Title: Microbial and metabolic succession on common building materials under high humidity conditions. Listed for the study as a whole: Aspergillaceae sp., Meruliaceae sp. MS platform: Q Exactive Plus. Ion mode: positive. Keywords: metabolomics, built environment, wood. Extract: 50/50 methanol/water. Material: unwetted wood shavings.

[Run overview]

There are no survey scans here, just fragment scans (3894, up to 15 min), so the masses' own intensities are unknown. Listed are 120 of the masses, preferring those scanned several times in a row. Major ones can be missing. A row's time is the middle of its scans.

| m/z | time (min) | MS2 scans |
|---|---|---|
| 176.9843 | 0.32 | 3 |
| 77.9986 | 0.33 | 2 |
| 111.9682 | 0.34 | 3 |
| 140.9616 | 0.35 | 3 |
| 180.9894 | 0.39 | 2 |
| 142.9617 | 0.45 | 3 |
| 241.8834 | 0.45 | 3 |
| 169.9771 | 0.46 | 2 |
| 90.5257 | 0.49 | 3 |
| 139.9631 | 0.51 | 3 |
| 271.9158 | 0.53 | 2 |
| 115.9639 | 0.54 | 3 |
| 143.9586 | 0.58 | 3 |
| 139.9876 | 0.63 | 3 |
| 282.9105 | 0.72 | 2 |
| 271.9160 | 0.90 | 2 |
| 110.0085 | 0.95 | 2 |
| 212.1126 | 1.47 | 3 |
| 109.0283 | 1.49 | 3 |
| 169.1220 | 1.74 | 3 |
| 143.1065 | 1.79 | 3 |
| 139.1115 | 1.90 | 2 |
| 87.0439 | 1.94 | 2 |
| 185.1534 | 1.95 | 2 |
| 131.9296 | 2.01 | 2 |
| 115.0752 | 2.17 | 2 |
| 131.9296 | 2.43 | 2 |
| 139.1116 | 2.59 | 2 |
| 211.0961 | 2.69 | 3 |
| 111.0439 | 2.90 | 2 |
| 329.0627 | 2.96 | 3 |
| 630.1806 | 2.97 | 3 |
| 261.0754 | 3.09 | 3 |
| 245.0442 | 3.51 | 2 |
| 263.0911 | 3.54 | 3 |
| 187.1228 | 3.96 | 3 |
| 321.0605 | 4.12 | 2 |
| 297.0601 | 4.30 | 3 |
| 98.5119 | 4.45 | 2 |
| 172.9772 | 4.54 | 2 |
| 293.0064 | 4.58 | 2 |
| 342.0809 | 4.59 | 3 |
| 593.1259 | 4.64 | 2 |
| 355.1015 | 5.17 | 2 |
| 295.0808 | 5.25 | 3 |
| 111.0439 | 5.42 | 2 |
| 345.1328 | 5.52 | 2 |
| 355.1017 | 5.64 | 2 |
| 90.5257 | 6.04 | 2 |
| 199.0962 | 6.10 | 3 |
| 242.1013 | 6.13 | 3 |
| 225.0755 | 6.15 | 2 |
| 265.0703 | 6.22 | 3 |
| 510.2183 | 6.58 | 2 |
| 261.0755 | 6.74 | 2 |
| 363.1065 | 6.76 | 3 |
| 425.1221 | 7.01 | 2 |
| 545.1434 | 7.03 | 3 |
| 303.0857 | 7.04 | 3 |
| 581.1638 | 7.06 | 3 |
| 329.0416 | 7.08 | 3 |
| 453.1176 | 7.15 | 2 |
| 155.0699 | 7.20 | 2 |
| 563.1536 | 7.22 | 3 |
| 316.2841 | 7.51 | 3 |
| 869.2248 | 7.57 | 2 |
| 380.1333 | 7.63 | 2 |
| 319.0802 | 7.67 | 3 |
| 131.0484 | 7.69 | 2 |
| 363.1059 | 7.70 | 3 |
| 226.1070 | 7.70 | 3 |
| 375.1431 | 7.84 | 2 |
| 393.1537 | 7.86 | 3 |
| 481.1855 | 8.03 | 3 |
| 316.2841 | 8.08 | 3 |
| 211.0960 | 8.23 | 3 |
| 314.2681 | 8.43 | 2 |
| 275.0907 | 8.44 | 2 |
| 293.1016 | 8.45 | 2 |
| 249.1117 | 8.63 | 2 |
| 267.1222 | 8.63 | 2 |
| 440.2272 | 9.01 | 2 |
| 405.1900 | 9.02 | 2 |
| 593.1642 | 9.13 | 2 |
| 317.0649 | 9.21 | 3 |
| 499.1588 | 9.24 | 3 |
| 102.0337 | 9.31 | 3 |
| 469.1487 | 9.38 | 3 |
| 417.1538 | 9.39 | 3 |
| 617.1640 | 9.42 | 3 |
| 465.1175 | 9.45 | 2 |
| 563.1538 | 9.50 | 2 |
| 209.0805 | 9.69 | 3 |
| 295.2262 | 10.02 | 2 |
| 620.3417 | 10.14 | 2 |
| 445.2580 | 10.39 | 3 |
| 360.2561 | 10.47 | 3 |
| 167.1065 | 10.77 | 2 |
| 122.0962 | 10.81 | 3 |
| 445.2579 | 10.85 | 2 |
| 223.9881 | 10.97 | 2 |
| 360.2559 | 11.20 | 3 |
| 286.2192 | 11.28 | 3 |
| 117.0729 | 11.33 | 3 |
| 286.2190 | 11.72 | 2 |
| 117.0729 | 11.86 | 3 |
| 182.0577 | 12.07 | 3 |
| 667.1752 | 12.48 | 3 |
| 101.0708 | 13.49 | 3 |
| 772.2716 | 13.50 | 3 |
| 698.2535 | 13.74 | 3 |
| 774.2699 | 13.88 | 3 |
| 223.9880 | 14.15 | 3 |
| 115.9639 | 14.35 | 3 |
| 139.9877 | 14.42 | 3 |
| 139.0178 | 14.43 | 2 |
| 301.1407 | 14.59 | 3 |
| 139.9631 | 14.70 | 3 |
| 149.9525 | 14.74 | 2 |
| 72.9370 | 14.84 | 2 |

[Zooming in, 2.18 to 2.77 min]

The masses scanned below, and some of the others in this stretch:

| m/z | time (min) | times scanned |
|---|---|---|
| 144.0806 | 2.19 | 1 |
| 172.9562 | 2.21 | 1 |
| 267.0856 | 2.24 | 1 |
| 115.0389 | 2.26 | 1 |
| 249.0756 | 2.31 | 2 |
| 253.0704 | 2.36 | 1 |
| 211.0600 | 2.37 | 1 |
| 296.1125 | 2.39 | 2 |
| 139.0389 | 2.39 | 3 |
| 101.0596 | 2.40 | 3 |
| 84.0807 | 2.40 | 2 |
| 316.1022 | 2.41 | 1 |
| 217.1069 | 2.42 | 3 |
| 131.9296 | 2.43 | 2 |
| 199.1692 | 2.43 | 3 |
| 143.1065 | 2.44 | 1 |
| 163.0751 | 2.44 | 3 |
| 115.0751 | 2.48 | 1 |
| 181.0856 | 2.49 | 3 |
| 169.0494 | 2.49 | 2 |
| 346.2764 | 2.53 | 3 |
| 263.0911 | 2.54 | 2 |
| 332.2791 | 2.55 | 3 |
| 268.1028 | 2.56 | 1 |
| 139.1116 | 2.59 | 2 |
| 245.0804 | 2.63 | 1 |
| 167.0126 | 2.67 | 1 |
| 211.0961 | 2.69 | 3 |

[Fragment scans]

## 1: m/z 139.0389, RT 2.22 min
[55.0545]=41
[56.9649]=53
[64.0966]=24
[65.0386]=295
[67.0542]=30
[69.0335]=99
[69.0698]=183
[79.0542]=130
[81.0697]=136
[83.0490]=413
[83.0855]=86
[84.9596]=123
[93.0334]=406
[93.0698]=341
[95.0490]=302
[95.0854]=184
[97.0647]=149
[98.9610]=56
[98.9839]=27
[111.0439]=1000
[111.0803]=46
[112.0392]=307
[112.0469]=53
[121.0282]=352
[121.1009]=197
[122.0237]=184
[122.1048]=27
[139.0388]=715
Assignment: Assigned ions: 111.0439 C6H7O2+, 83.0490 C5H7O+. Composition C7H7O3+; not identified further. Estimated probability 1.00.

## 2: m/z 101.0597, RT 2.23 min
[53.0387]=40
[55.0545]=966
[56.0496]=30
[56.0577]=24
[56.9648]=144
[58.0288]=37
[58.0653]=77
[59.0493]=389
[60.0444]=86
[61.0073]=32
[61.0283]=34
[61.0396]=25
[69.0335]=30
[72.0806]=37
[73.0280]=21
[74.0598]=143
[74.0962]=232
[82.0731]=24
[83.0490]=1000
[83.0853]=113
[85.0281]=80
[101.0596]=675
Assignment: Assigned product ions: 83.0490 C5H7O+, 59.0493 C3H7O+, 55.0545 C4H7+. Composition C5H9O2+; not identified further. Possibly formed in the source. Estimated probability 1.00.

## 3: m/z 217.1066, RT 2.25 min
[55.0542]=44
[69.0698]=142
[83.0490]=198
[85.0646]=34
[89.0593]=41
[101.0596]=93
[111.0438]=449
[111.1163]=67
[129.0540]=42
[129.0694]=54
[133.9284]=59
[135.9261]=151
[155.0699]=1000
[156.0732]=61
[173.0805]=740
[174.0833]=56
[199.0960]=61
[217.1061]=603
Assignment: Fragment formulas: 173.0805 C8H13O4+, 155.0699 C8H11O3+, 111.0438 C6H7O2+. Composition C10H17O5+; not identified further. Estimated probability 0.99.

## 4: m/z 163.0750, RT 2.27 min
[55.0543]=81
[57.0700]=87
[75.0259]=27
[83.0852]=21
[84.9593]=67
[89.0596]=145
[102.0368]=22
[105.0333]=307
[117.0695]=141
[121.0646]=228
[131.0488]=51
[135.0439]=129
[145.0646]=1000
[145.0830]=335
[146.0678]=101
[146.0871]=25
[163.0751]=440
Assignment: Fragment formulas: 145.0646 C10H9O+, 121.0646 C8H9O+, 117.0695 C9H9+, 105.0333 C7H5O+. Likely formula C10H10O2 ([M+H]+, ion C10H11O2+). Estimated probability 0.92.
Candidates for C10H10O2 [M+H]+, with the chance of each:
  0.18 Benzoylacetone, CC(=O)CC(=O)c1ccccc1
  0.04 3-methoxy-2,3-dihydroinden-1-one, COC1CC(=O)c2ccccc21
  0.78 something else

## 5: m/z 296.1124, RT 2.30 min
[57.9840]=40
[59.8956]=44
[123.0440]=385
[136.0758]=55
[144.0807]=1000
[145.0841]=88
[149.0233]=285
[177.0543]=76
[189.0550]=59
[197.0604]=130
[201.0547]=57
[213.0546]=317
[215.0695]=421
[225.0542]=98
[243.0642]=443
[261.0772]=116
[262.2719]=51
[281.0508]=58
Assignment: Fragments: 243.0642 C14H11O4+, 144.0807 C10H10N+. Composition C14H18NO6+; not identified further. Estimated probability 0.91.

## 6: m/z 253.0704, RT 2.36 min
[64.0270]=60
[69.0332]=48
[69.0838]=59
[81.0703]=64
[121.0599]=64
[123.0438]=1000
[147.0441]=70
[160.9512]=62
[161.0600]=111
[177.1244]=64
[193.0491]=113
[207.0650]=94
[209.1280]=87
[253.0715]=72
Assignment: Assigned ions: 207.0650 C11H11O4+, 193.0491 C10H9O4+, 161.0600 C10H9O2+, 147.0441 C9H7O2+, 123.0438 C7H7O2+, 81.0703 C6H9+. Composition C12H13O6+; not identified further. Estimated probability 0.90.
Candidates for C12H12O6 [M+H]+, with the chance of each:
  0.17 CC(=O)OCC1=CC(=O)C=C(COC(C)=O)C1=O
  0.07 CC(=O)OCC1=CC(=O)C(COC(C)=O)=CC1=O
  0.76 something else

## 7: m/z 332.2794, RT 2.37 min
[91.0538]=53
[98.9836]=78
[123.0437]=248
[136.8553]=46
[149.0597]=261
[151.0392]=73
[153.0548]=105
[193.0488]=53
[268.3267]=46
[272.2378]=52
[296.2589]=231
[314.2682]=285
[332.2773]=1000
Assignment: Mass differences fit H2O to 314.2682, 2 H2O to 296.2589. Peaks explained: 314.2682 C18H36NO3+, 296.2589 C18H34NO2+, 123.0437 C7H7O2+, 91.0538 C7H7+. Likely formula C18H37NO4 ([M+H]+, ion C18H38NO4+). Estimated probability 0.86.

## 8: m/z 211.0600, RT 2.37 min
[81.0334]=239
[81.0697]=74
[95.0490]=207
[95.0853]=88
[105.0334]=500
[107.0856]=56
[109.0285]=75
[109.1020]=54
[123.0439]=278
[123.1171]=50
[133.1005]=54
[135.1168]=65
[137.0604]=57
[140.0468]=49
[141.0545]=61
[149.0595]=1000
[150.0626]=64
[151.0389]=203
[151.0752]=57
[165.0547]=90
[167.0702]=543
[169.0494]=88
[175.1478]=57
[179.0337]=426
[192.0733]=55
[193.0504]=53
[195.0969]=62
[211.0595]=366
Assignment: Fragments: 179.0337 C9H7O4+, 167.0702 C9H11O3+, 149.0595 C9H9O2+, 123.0439 C7H7O2+, 105.0334 C7H5O+, 81.0334 C5H5O+. Composition C10H11O5+; not identified further. Estimated probability 1.00.

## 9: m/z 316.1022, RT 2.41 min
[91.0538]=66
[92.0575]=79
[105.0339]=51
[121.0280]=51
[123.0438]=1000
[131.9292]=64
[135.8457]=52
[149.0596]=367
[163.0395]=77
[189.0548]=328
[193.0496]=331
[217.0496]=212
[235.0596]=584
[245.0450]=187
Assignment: Fragments: 235.0596 C12H11O5+, 217.0496 C12H9O4+, 193.0496 C10H9O4+, 189.0548 C11H9O3+, 149.0596 C9H9O2+, 123.0438 C7H7O2+. Best ion formula, uncertain: C13H18NO8+. Estimated probability 0.81.

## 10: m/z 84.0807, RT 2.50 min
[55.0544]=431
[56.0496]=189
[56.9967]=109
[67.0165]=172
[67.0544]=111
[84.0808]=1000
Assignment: Mass differences fit NH3 to 67.0544, C2H4 to 56.0496. Peaks explained: 67.0544 C5H7+, 56.0496 C3H6N+, 55.0544 C4H7+. Likely formula C5H9N ([M+H]+, ion C5H10N+). Estimated probability 0.84.
Candidates for C5H9N [M+H]+, with the chance of each:
  0.38 1,2,3,6-Tetrahydropyridine, C1=CCNCC1
  0.13 1-Piperideine, C1=NCCCC1
  0.12 1-methyl-5-azabicyclo[2.1.0]pentane, CC12CCC1N2
  0.37 something else

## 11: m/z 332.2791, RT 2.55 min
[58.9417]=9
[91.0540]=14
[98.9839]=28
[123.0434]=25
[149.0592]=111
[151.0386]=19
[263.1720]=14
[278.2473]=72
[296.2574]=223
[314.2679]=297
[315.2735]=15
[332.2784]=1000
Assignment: Mass differences fit H2O to 314.2679, 2 H2O to 296.2574, 3 H2O to 278.2473. Fragments: 314.2679 C18H36NO3+, 296.2574 C18H34NO2+, 278.2473 C18H32NO+. Likely formula C18H37NO4 ([M+H]+, ion C18H38NO4+). Estimated probability 0.89.

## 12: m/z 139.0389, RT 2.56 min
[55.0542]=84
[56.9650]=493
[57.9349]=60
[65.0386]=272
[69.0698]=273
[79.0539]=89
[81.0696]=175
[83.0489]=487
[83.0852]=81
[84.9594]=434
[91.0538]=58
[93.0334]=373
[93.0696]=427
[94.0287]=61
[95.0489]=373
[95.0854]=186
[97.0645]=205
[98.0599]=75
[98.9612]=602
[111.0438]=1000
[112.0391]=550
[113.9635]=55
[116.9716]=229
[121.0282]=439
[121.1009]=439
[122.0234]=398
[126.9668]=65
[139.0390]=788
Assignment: Mass differences fit H2O to 121.0282, CO to 111.0438, CO2 to 95.0489, CH2O2 to 93.0334. Peaks explained: 121.0282 C7H5O2+, 111.0438 C6H7O2+, 93.0334 C6H5O+, 83.0489 C5H7O+. Likely formula C7H6O3 ([M+H]+, ion C7H7O3+).

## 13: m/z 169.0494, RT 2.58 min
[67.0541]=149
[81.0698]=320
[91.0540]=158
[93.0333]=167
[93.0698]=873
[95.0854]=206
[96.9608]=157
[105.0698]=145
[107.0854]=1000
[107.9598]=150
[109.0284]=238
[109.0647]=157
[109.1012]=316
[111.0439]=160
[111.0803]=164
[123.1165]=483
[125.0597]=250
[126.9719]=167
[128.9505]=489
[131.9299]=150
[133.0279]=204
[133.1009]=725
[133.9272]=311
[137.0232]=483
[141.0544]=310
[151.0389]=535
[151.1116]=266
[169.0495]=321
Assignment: Mass differences fit H2O to 151.0389, CO to 141.0544, CH4O to 137.0232, CO2 to 125.0597. Assigned product ions: 151.0389 C8H7O3+, 137.0232 C7H5O3+. Likely formula C8H8O4 ([M+H]+, ion C8H9O4+).

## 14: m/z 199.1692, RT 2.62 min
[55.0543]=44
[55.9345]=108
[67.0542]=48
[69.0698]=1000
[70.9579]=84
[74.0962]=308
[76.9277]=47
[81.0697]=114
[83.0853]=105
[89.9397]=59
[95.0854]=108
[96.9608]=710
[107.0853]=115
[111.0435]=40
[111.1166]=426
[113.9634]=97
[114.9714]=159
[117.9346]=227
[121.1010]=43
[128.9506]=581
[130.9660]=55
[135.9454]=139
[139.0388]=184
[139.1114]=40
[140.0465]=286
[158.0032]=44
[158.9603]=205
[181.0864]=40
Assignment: Fragments: 111.1166 C8H15+, 107.0853 C8H11+, 81.0697 C6H9+, 69.0698 C5H9+. Likely formula C12H22O2 ([M+H]+, ion C12H23O2+). Much of the strong signal is not assigned to this ion.

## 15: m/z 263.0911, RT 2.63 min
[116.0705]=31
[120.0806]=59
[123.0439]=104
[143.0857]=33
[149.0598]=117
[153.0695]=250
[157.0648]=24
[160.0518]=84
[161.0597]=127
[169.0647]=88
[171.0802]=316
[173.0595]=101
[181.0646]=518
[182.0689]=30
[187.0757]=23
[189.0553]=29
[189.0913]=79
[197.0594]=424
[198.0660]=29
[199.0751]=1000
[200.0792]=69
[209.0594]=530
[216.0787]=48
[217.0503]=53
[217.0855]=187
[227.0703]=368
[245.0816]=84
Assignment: Likely formula C14H14O5 ([M+H]+, ion C14H15O5+). Estimated probability 0.95.

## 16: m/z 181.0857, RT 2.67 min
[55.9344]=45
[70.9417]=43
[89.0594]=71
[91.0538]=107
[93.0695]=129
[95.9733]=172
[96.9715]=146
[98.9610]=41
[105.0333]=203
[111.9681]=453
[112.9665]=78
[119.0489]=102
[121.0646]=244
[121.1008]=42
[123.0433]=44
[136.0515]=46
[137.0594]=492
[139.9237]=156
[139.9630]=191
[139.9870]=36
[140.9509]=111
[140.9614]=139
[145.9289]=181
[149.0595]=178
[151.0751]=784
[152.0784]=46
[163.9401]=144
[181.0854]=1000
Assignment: Fragment formulas: 151.0751 C9H11O2+, 137.0594 C8H9O2+, 121.0646 C8H9O+, 105.0333 C7H5O+. Composition C10H13O3+; not identified further. Estimated probability 1.00.

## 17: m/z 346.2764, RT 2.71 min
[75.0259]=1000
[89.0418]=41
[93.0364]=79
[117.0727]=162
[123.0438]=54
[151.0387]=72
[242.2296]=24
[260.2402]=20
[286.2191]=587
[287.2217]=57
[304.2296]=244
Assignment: Mass differences fit C3H6 to 304.2296. Small ions: 123.0438 C7H7O2+. Tentative formulas, best first: C19H40NO2S+ 0.28. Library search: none.

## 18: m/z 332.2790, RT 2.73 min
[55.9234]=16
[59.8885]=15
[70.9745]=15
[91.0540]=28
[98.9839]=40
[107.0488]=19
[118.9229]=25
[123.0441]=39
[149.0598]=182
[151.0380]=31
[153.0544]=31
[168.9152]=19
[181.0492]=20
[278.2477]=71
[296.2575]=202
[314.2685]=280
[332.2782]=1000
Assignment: Assigned ions: 314.2685 C18H36NO3+, 296.2575 C18H34NO2+, 278.2477 C18H32NO+, 123.0441 C7H7O2+, 107.0488 C7H7O+, 91.0540 C7H7+. Likely formula C18H37NO4 ([M+H]+, ion C18H38NO4+). Estimated probability 0.87.

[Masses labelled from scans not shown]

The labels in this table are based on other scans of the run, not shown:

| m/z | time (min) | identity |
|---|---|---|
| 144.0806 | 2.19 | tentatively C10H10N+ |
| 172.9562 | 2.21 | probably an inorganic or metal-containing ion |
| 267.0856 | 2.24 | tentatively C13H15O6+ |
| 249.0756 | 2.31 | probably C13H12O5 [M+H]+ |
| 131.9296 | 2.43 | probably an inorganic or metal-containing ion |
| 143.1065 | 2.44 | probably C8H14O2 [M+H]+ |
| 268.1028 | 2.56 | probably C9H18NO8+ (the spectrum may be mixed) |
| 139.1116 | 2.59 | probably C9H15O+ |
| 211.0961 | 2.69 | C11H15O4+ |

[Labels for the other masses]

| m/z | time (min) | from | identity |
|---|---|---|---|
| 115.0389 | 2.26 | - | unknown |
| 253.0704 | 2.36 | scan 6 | C12H13O6+ |
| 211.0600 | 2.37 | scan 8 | C10H11O5+ |
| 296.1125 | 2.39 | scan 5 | C14H18NO6+ |
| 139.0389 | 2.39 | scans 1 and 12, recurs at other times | probably C7H6O3 [M+H]+ (perhaps background, or a peak's tail) |
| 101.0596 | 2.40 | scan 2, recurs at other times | C5H9O2+ (perhaps background, or a peak's tail) |
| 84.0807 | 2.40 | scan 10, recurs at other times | probably C5H9N [M+H]+ (perhaps background, or a peak's tail) |
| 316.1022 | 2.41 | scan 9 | tentatively C13H18NO8+ |
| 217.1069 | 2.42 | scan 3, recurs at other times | C10H17O5+ (perhaps background, or a peak's tail) |
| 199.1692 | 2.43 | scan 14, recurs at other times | probably C12H22O2 [M+H]+ (the spectrum may be mixed) (perhaps background, or a peak's tail) |
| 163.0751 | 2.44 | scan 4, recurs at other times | probably C10H10O2 [M+H]+ (perhaps background, or a peak's tail) |
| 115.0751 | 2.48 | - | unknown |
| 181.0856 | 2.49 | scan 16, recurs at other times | C10H13O3+ (perhaps background, or a peak's tail) |
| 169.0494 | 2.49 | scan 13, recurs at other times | probably C8H8O4 [M+H]+ (perhaps background, or a peak's tail) |
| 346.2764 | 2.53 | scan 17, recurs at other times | unknown (perhaps background, or a peak's tail) |
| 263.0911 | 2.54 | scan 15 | probably C14H14O5 [M+H]+ |
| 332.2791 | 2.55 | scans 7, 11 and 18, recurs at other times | probably C18H37NO4 [M+H]+ (perhaps background, or a peak's tail) |
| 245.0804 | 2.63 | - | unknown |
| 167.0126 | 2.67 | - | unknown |